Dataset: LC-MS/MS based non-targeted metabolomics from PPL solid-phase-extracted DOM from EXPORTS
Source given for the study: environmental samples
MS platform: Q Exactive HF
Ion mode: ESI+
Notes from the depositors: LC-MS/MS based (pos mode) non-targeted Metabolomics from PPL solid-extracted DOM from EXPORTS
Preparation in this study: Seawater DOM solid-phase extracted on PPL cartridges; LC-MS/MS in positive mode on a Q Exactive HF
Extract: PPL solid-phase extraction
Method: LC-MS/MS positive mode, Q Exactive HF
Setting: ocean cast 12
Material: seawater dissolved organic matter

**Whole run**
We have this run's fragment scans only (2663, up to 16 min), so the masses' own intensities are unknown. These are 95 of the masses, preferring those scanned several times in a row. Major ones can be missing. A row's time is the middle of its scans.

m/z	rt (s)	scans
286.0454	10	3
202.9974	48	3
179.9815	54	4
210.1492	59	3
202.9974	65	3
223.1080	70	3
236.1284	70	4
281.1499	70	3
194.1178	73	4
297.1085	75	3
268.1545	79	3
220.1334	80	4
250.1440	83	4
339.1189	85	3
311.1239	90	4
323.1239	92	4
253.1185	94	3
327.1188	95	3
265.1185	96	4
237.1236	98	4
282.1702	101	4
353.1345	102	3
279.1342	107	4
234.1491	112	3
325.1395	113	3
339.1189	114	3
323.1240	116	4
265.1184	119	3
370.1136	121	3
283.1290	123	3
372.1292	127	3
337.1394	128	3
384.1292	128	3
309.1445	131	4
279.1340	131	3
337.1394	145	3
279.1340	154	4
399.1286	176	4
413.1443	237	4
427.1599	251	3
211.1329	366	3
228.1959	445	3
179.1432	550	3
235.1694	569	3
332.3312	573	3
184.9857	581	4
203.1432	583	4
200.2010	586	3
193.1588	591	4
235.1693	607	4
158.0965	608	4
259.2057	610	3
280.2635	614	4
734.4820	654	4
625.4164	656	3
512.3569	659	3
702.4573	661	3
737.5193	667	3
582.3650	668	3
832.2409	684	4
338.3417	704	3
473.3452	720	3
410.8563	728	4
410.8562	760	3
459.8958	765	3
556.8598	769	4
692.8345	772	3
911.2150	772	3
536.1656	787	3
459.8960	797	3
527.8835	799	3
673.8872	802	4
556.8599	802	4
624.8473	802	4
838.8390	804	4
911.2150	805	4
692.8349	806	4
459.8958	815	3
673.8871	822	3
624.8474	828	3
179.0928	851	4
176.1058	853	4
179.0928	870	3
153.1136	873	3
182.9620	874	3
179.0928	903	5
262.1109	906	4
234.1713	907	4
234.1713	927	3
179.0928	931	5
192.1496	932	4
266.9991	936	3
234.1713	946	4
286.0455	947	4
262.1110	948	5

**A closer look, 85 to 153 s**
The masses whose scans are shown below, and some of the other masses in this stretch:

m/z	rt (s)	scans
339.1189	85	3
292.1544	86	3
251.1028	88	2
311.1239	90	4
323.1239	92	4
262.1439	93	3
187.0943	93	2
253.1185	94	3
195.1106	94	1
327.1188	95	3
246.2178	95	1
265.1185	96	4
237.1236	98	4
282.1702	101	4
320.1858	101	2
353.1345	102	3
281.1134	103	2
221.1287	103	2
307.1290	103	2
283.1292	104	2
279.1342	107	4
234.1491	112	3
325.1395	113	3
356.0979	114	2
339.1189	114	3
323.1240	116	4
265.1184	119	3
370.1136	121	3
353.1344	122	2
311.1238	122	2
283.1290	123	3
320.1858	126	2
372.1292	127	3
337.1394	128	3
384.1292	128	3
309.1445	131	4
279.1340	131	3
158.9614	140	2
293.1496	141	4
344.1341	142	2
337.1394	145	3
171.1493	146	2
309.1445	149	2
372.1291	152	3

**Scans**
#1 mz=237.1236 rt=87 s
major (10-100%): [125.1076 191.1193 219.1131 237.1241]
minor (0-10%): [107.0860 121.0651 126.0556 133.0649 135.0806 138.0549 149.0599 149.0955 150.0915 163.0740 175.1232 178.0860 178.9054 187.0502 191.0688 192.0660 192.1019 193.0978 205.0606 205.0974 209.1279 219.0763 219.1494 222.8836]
Composition C12H17N2O3+; not identified further.
Peaks: 237.1241 = precursor; 219.1131 = C12H15N2O2+ loss of H2O; 205.0974 = C11H13N2O2+ loss of CH4O; 193.0978 = C10H13N2O2+ loss of C2H4O; 192.1019 = C11H14NO2+ loss of CH3NO; 192.0660 = C10H10NO3+ loss of C2H7N; 191.1193 = C11H15N2O+ loss of CH2O2; 178.0860 = C10H12NO2+ loss of C2H5NO; 175.1232 = C11H15N2+ loss of CH2O3; 150.0915 = C9H12NO+ loss of C3H5NO2; 149.0599 = C9H9O2+ loss of C3H8N2O; 138.0549 = C7H8NO2+ loss of C5H9NO; 135.0806 = C9H11O+; 133.0649 = C9H9O+; 126.0556 = C6H8NO2+; 125.1076 = C7H13N2+; 121.0651 = C8H9O+; 107.0860 = C8H11+

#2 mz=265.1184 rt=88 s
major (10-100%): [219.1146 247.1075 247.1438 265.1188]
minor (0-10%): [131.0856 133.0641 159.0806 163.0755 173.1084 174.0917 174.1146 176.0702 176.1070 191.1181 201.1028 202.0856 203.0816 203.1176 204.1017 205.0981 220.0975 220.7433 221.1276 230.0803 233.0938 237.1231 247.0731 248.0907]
Composition C13H17N2O4+; not identified further.
Peaks: 265.1188 = precursor; 247.1075 = C13H15N2O3+ loss of H2O; 237.1231 = C12H17N2O3+ loss of CO; 233.0938 = C12H13N2O3+ loss of CH4O; 220.0975 = C12H14NO3+ loss of CH3NO; 205.0981 = C11H13N2O2+ loss of C2H4O2; 204.1017 = C12H14NO2+ loss of CH3NO2; 203.1176 = C12H15N2O+ loss of CH2O3; 203.0816 = C11H11N2O2+ loss of C2H6O2; 201.1028 = C12H13N2O+ loss of CH2O2 + H2O; 191.1181 = C11H15N2O+ loss of C2H2O3; 176.1070 = C11H14NO+ loss of C2H3NO3; 176.0702 = C10H10NO2+ loss of C3H7NO2; 174.0917 = C11H12NO+ loss of C2H5NO3; 173.1084 = C11H13N2+ loss of C2H4O4; 163.0755 = C10H11O2+; 159.0806 = C11H11O+; 131.0856 = C10H11+

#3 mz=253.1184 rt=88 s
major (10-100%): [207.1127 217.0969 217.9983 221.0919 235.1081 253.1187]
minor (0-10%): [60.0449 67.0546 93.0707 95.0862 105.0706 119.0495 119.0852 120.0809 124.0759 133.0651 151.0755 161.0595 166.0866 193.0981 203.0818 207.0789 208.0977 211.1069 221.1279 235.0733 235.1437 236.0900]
Composition C12H17N2O4+; not identified further.
Candidates for C12H16N2O4 [M+H]+, with the chance of each: 3-ethyl-2,5-pyrazinedipropanoic acid, CCc1nc(CCC(=O)O)cnc1CCC(=O)O, p=0.16; 4-[2-(2,6-dioxopiperidin-4-yl)ethyl]piperidine-2,6-dione, O=C1CC(CCC2CC(=O)NC(=O)C2)CC(=O)N1, p=0.06; something else, p=0.78
Peaks: 253.1187 = precursor; 235.1081 = C12H15N2O3+ loss of H2O; 221.0919 = C11H13N2O3+ loss of CH4O; 217.0969 = C12H13N2O2+ loss of 2 H2O; 208.0977 = C11H14NO3+ loss of CH3NO; 207.1127 = C11H15N2O2+ loss of CH2O2; 203.0818 = C11H11N2O2+; 193.0981 = C10H13N2O2+ loss of C2H4O2; 166.0866 = C9H12NO2+ loss of C3H5NO2; 161.0595 = C10H9O2+ loss of C2H8N2O2; 151.0755 = C9H11O2+; 133.0651 = C9H9O+; 124.0759 = C7H10NO+; 120.0809 = C8H10N+; 119.0852 = C9H11+; 119.0495 = C8H7O+; 105.0706 = C8H9+; 95.0862 = C7H11+; 93.0707 = C7H9+; 67.0546 = C5H7+; 60.0449 = C2H6NO+

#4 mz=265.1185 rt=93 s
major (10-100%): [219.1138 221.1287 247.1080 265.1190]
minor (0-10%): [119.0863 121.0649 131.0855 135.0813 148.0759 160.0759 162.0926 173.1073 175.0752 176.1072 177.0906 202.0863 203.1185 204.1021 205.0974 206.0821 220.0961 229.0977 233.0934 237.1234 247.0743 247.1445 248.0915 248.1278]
Composition C13H17N2O4+; not identified further.
Peaks: 265.1190 = precursor; 247.1080 = C13H15N2O3+ loss of H2O; 237.1234 = C12H17N2O3+ loss of CO; 233.0934 = C12H13N2O3+ loss of CH4O; 229.0977 = C13H13N2O2+ loss of 2 H2O; 221.1287 = C12H17N2O2+ loss of CO2; 219.1138 = C12H15N2O2+ loss of CH2O2; 206.0821 = C11H12NO3+ loss of C2H5NO; 205.0974 = C11H13N2O2+ loss of C2H4O2; 204.1021 = C12H14NO2+ loss of CH3NO2; 203.1185 = C12H15N2O+ loss of CH2O3; 202.0863 = C12H12NO2+ loss of CH5NO2; 177.0906 = C11H13O2+ loss of C2H4N2O2; 176.1072 = C11H14NO+ loss of C2H3NO3; 175.0752 = C11H11O2+ loss of C2H6N2O2; 173.1073 = C11H13N2+ loss of C2H4O4; 162.0926 = C10H12NO+; 160.0759 = C10H10NO+; 148.0759 = C9H10NO+; 135.0813 = C9H11O+; 131.0855 = C10H11+; 121.0649 = C8H9O+; 119.0863 = C9H11+

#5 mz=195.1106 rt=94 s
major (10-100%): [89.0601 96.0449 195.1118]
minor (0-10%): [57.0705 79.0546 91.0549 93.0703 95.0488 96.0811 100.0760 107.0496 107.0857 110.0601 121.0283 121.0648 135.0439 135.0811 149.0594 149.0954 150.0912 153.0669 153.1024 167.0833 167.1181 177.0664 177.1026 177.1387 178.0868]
Candidate ion formulas, none certain: C8H16N2NaO2+, score 0.08. Small ions: 153.1024 C8H13N2O+, 100.0760 C5H10NO+, 96.0811 C6H10N+, 89.0601 C4H9O2+, 57.0705 C4H9+. Possible markers: 89.0601 (polyethylene glycol unit).

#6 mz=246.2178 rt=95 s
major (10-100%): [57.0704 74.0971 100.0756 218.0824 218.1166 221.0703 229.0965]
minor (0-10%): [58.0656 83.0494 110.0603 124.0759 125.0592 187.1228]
Candidate ion formulas, none certain: C12H28N3O2+, score 0.33. Small ions: 100.0756 C5H10NO+, 74.0971 C4H12N+, 58.0656 C3H8N+, 57.0704 C4H9+.

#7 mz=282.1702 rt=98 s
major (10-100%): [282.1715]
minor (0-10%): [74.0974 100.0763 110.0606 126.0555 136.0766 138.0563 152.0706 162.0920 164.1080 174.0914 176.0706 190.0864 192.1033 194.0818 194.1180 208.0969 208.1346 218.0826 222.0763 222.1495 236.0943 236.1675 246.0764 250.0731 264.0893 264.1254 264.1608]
Composition C15H24NO4+; not identified further.
Peaks: 282.1715 = precursor; 264.1608 = C15H22NO3+ loss of H2O; 222.1495 = C13H20NO2+ loss of C2H4O2; 208.1346 = C12H18NO2+ loss of C3H6O2; 208.0969 = C11H14NO3+ loss of C4H10O; 194.1180 = C11H16NO2+ loss of C4H8O2; 194.0818 = C10H12NO3+ loss of C5H12O; 192.1033 = C11H14NO2+ loss of C4H10O2; 164.1080 = C10H14NO+; 162.0920 = C10H12NO+; 152.0706 = C8H10NO2+; 138.0563 = C7H8NO2+; 136.0766 = C8H10NO+; 126.0555 = C6H8NO2+; 110.0606 = C6H8NO+; 100.0763 = C5H10NO+; 74.0974 = C4H12N+

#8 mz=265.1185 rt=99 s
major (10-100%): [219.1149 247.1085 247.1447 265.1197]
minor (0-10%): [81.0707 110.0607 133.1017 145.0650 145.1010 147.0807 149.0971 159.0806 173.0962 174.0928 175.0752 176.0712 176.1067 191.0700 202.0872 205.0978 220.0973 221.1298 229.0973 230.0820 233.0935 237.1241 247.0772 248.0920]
Composition C13H17N2O4+; not identified further.
Peaks: 265.1197 = precursor; 248.0920 = C13H14NO4+ loss of NH3; 247.1085 = C13H15N2O3+ loss of H2O; 237.1241 = C12H17N2O3+ loss of CO; 233.0935 = C12H13N2O3+ loss of CH4O; 230.0820 = C13H12NO3+ loss of H2O + NH3; 229.0973 = C13H13N2O2+ loss of 2 H2O; 221.1298 = C12H17N2O2+ loss of CO2; 220.0973 = C12H14NO3+ loss of CH3NO; 205.0978 = C11H13N2O2+ loss of C2H4O2; 202.0872 = C12H12NO2+ loss of CH5NO2; 191.0700 = C11H11O3+ loss of C2H6N2O; 176.1067 = C11H14NO+ loss of C2H3NO3; 176.0712 = C10H10NO2+ loss of C3H7NO2; 175.0752 = C11H11O2+ loss of C2H6N2O2; 174.0928 = C11H12NO+ loss of C2H5NO3; 173.0962 = C12H13O+ loss of CH4N2O3; 159.0806 = C11H11O+; 149.0971 = C10H13O+; 147.0807 = C10H11O+; 145.1010 = C11H13+; 145.0650 = C10H9O+; 133.1017 = C10H13+; 110.0607 = C6H8NO+; 81.0707 = C6H9+

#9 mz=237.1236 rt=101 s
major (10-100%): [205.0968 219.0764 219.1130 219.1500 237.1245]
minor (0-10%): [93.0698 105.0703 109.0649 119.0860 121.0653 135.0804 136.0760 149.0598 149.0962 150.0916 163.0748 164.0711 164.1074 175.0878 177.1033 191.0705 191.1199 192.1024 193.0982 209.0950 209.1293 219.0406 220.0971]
Composition C12H17N2O3+; not identified further.
Peaks: 237.1245 = precursor; 220.0971 = C12H14NO3+ loss of NH3; 219.1130 = C12H15N2O2+ loss of H2O; 209.1293 = C11H17N2O2+ loss of CO; 205.0968 = C11H13N2O2+ loss of CH4O; 193.0982 = C10H13N2O2+ loss of C2H4O; 192.1024 = C11H14NO2+ loss of CH3NO; 191.0705 = C11H11O3+ loss of CH6N2; 177.1033 = C10H13N2O+ loss of C2H4O2; 175.0878 = C10H11N2O+ loss of C2H6O2; 164.1074 = C10H14NO+ loss of C2H3NO2; 164.0711 = C9H10NO2+ loss of C3H7NO; 150.0916 = C9H12NO+ loss of C3H5NO2; 149.0962 = C10H13O+ loss of C2H4N2O2; 149.0598 = C9H9O2+ loss of C3H8N2O; 136.0760 = C8H10NO+; 135.0804 = C9H11O+; 121.0653 = C8H9O+; 119.0860 = C9H11+; 109.0649 = C7H9O+; 105.0703 = C8H9+; 93.0698 = C7H9+

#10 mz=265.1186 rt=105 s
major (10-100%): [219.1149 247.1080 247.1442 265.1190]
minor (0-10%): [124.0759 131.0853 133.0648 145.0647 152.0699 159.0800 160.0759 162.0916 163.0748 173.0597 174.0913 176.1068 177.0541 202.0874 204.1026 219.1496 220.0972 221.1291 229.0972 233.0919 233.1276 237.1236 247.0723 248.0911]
Composition C13H17N2O4+; not identified further.
Peaks: 265.1190 = precursor; 247.1080 = C13H15N2O3+ loss of H2O; 237.1236 = C12H17N2O3+ loss of CO; 233.0919 = C12H13N2O3+ loss of CH4O; 229.0972 = C13H13N2O2+ loss of 2 H2O; 221.1291 = C12H17N2O2+ loss of CO2; 220.0972 = C12H14NO3+ loss of CH3NO; 204.1026 = C12H14NO2+ loss of CH3NO2; 202.0874 = C12H12NO2+ loss of CH5NO2; 176.1068 = C11H14NO+ loss of C2H3NO3; 174.0913 = C11H12NO+ loss of C2H5NO3; 173.0597 = C11H9O2+ loss of C2H8N2O2; 162.0916 = C10H12NO+; 160.0759 = C10H10NO+; 159.0800 = C11H11O+; 145.0647 = C10H9O+; 133.0648 = C9H9O+; 131.0853 = C10H11+; 124.0759 = C7H10NO+

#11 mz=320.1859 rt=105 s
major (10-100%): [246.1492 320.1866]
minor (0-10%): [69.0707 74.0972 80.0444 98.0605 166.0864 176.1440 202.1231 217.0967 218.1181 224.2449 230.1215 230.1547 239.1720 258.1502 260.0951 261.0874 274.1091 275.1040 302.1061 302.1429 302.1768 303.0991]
Composition C18H26NO4+; not identified further.
Peaks: 320.1866 = precursor; 302.1768 = C18H24NO3+ loss of H2O; 258.1502 = C16H20NO2+ loss of C2H6O2; 246.1492 = C15H20NO2+ loss of C3H6O2; 230.1547 = C15H20NO+ loss of C3H6O3; 218.1181 = C13H16NO2+; 202.1231 = C13H16NO+; 176.1440 = C12H18N+; 166.0864 = C9H12NO2+; 98.0605 = C5H8NO+; 74.0972 = C4H12N+; 69.0707 = C5H9+

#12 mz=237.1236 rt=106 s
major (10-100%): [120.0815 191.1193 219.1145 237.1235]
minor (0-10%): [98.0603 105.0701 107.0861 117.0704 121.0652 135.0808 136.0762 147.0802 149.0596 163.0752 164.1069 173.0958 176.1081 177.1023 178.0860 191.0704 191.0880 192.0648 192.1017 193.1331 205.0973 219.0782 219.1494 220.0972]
Composition C12H17N2O3+; not identified further.
Peaks: 237.1235 = precursor; 220.0972 = C12H14NO3+ loss of NH3; 219.1145 = C12H15N2O2+ loss of H2O; 205.0973 = C11H13N2O2+ loss of CH4O; 192.1017 = C11H14NO2+ loss of CH3NO; 191.1193 = C11H15N2O+ loss of CH2O2; 191.0704 = C11H11O3+ loss of CH6N2; 178.0860 = C10H12NO2+ loss of C2H5NO; 177.1023 = C10H13N2O+ loss of C2H4O2; 176.1081 = C11H14NO+ loss of CH3NO2; 164.1069 = C10H14NO+ loss of C2H3NO2; 163.0752 = C10H11O2+ loss of C2H6N2O; 149.0596 = C9H9O2+ loss of C3H8N2O; 147.0802 = C10H11O+ loss of C2H6N2O2; 136.0762 = C8H10NO+; 135.0808 = C9H11O+; 121.0652 = C8H9O+; 120.0815 = C8H10N+; 117.0704 = C9H9+; 107.0861 = C8H11+; 105.0701 = C8H9+; 98.0603 = C5H8NO+

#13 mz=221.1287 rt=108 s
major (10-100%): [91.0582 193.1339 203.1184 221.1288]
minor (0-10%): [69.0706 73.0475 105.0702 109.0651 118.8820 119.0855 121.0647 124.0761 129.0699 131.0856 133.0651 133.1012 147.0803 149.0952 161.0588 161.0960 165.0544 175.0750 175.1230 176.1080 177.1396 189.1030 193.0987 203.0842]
Composition C12H17N2O2+; not identified further.
Peaks: 221.1288 = precursor; 203.1184 = C12H15N2O+ loss of H2O; 193.1339 = C11H17N2O+ loss of CO; 193.0987 = C10H13N2O2+ loss of C2H4; 189.1030 = C11H13N2O+ loss of CH4O; 177.1396 = C11H17N2+ loss of CO2; 176.1080 = C11H14NO+ loss of CH3NO; 175.1230 = C11H15N2+ loss of CH2O2; 175.0750 = C11H11O2+ loss of CH6N2; 161.0960 = C11H13O+ loss of CH4N2O; 147.0803 = C10H11O+ loss of C2H6N2O; 133.1012 = C10H13+ loss of C2H4N2O2; 133.0651 = C9H9O+ loss of C3H8N2O; 131.0856 = C10H11+ loss of C2H6N2O2; 129.0699 = C10H9+ loss of C2H8N2O2; 124.0761 = C7H10NO+ loss of C5H7NO; 121.0647 = C8H9O+; 119.0855 = C9H11+; 109.0651 = C7H9O+; 105.0702 = C8H9+; 69.0706 = C5H9+

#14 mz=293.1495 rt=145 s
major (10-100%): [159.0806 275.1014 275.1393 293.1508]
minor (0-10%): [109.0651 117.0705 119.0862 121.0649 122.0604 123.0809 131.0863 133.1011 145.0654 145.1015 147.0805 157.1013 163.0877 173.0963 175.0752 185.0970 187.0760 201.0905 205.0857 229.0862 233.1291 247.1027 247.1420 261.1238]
Best ion formula, uncertain: C15H21N2O4+.
Peaks: 293.1508 = precursor; 275.1393 = C15H19N2O3+ loss of H2O; 261.1238 = C14H17N2O3+ loss of CH4O; 233.1291 = C13H17N2O2+ loss of C2H4O2; 229.0862 = C14H13O3+; 205.0857 = C12H13O3+ loss of C3H8N2O; 187.0760 = C12H11O2+; 185.0970 = C13H13O+; 175.0752 = C11H11O2+; 173.0963 = C12H13O+; 163.0877 = C9H11N2O+; 159.0806 = C11H11O+; 157.1013 = C12H13+; 147.0805 = C10H11O+; 145.1015 = C11H13+; 145.0654 = C10H9O+; 133.1011 = C10H13+; 131.0863 = C10H11+; 123.0809 = C8H11O+; 122.0604 = C7H8NO+; 121.0649 = C8H9O+; 119.0862 = C9H11+; 117.0705 = C9H9+; 109.0651 = C7H9O+

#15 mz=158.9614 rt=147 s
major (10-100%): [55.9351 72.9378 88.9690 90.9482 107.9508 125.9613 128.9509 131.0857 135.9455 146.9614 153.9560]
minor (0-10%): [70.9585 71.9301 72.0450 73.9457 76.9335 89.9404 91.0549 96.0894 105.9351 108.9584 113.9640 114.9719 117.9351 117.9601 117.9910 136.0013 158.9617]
Likely salt cluster ion.

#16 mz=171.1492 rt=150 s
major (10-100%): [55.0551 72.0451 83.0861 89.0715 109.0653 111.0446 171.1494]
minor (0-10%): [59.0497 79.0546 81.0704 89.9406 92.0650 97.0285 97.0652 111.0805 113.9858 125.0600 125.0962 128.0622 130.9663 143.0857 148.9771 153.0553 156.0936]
[M+H]+ of C9H18N2O; best candidate, uncertain: 3-Cyclohexyl-1,1-dimethylurea, CN(C)C(=O)NC1CCCCC1.
Candidates for C9H18N2O [M+H]+, with the chance of each: 3-Cyclohexyl-1,1-dimethylurea, CN(C)C(=O)NC1CCCCC1, p=0.63; something else, p=0.37
Peaks: 171.1494 = precursor; 125.0962 = C8H13O+ loss of CH6N2; 97.0652 = C6H9O+ loss of C3H10N2; 89.0715 = C3H9N2O+ loss of C6H10; 83.0861 = C6H11+ loss of C3H8N2O; 81.0704 = C6H9+ loss of C3H10N2O; 79.0546 = C6H7+; 72.0451 = C3H6NO+ loss of C6H13N; 55.0551 = C4H7+

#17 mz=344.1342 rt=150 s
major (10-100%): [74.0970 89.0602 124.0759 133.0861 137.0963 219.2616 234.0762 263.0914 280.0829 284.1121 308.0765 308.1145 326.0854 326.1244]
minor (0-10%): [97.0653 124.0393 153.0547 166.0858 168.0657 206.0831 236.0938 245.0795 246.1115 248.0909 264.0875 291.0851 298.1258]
Best ion formula, uncertain: C15H22NO8+.
Peaks: 326.1244 = C15H20NO7+ loss of H2O; 308.1145 = C15H18NO6+ loss of 2 H2O; 280.0829 = C13H14NO6+; 264.0875 = C13H14NO5+; 263.0914 = C14H15O5+; 234.0762 = C12H12NO4+; 168.0657 = C8H10NO3+; 166.0858 = C9H12NO2+; 153.0547 = C8H9O3+; 137.0963 = C9H13O+; 133.0861 = C6H13O3+; 124.0759 = C7H10NO+; 124.0393 = C6H6NO2+; 97.0653 = C6H9O+; 89.0602 = C4H9O2+; 74.0970 = C4H12N+

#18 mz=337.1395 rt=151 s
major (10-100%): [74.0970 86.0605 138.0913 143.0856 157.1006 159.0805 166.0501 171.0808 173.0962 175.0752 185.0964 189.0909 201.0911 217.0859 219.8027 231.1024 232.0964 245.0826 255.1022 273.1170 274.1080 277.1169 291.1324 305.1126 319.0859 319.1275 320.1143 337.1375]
Mass differences fit NH3 to 320.1143. Small ions: 173.0962 C12H13O+, 166.0501 C8H8NO3+, 159.0805 C11H11O+, 143.0856 C11H11+, 138.0913 C8H12NO+, 86.0605 C4H8NO+, 74.0970 C4H12N+.

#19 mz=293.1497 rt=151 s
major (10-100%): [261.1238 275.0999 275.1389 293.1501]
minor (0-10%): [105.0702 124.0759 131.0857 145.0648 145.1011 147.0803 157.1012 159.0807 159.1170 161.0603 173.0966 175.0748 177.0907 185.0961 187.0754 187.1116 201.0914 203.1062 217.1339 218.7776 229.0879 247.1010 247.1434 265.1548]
Best ion formula, uncertain: C15H21N2O4+.
Candidates for C15H20N2O4 [M+H]+, with the chance of each: Epiderstatin, CC1CC(C)C(O)=NC1=CC(=O)CC1CC(=O)N=C(O)C1, p=0.15; Bripiodionen, CC(C)C1OC(=C2C(=O)C(CC(N)=O)N=C2O)C=CC1C, p=0.07; something else, p=0.78
Peaks: 293.1501 = precursor; 275.1389 = C15H19N2O3+ loss of H2O; 265.1548 = C14H21N2O3+ loss of CO; 261.1238 = C14H17N2O3+ loss of CH4O; 217.1339 = C13H17N2O+ loss of C2H4O3; 201.0914 = C13H13O2+ loss of C2H8N2O2; 187.1116 = C13H15O+; 187.0754 = C12H11O2+; 185.0961 = C13H13O+; 177.0907 = C11H13O2+; 173.0966 = C12H13O+; 161.0603 = C10H9O2+; 159.1170 = C12H15+; 159.0807 = C11H11O+; 157.1012 = C12H13+; 147.0803 = C10H11O+; 145.1011 = C11H13+; 145.0648 = C10H9O+; 131.0857 = C10H11+; 124.0759 = C7H10NO+; 105.0702 = C8H9+

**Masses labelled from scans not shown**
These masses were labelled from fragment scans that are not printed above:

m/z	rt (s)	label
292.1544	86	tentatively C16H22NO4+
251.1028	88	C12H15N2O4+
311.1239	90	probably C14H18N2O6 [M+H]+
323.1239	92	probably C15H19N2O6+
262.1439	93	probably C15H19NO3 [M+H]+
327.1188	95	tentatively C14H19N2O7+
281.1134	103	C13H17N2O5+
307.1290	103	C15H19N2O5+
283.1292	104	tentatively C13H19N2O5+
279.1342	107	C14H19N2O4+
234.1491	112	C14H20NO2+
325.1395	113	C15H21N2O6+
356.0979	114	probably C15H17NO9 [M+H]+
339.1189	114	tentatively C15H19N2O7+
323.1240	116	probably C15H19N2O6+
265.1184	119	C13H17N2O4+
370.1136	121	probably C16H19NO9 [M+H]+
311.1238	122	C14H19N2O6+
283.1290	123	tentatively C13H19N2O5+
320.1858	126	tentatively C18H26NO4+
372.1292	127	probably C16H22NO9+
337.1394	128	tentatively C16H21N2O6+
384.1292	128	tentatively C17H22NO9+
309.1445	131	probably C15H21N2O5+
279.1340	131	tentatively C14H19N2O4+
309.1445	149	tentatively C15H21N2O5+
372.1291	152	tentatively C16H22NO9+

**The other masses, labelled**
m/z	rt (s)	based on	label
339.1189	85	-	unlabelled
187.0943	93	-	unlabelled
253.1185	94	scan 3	C12H17N2O4+
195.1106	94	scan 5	unlabelled
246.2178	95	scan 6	unlabelled
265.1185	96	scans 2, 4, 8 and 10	C13H17N2O4+
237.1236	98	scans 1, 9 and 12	C12H17N2O3+
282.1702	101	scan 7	C15H24NO4+
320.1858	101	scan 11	C18H26NO4+
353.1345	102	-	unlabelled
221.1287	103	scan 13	C12H17N2O2+
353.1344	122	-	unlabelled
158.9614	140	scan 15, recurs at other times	probably a salt cluster ion (perhaps background, or a peak's tail)
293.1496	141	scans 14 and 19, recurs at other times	tentatively C15H21N2O4+ (perhaps background, or a peak's tail)
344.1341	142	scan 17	tentatively C15H22NO8+
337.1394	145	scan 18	unlabelled
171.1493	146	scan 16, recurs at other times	tentatively 3-Cyclohexyl-1,1-dimethylurea, C9H18N2O [M+H]+ (perhaps background, or a peak's tail)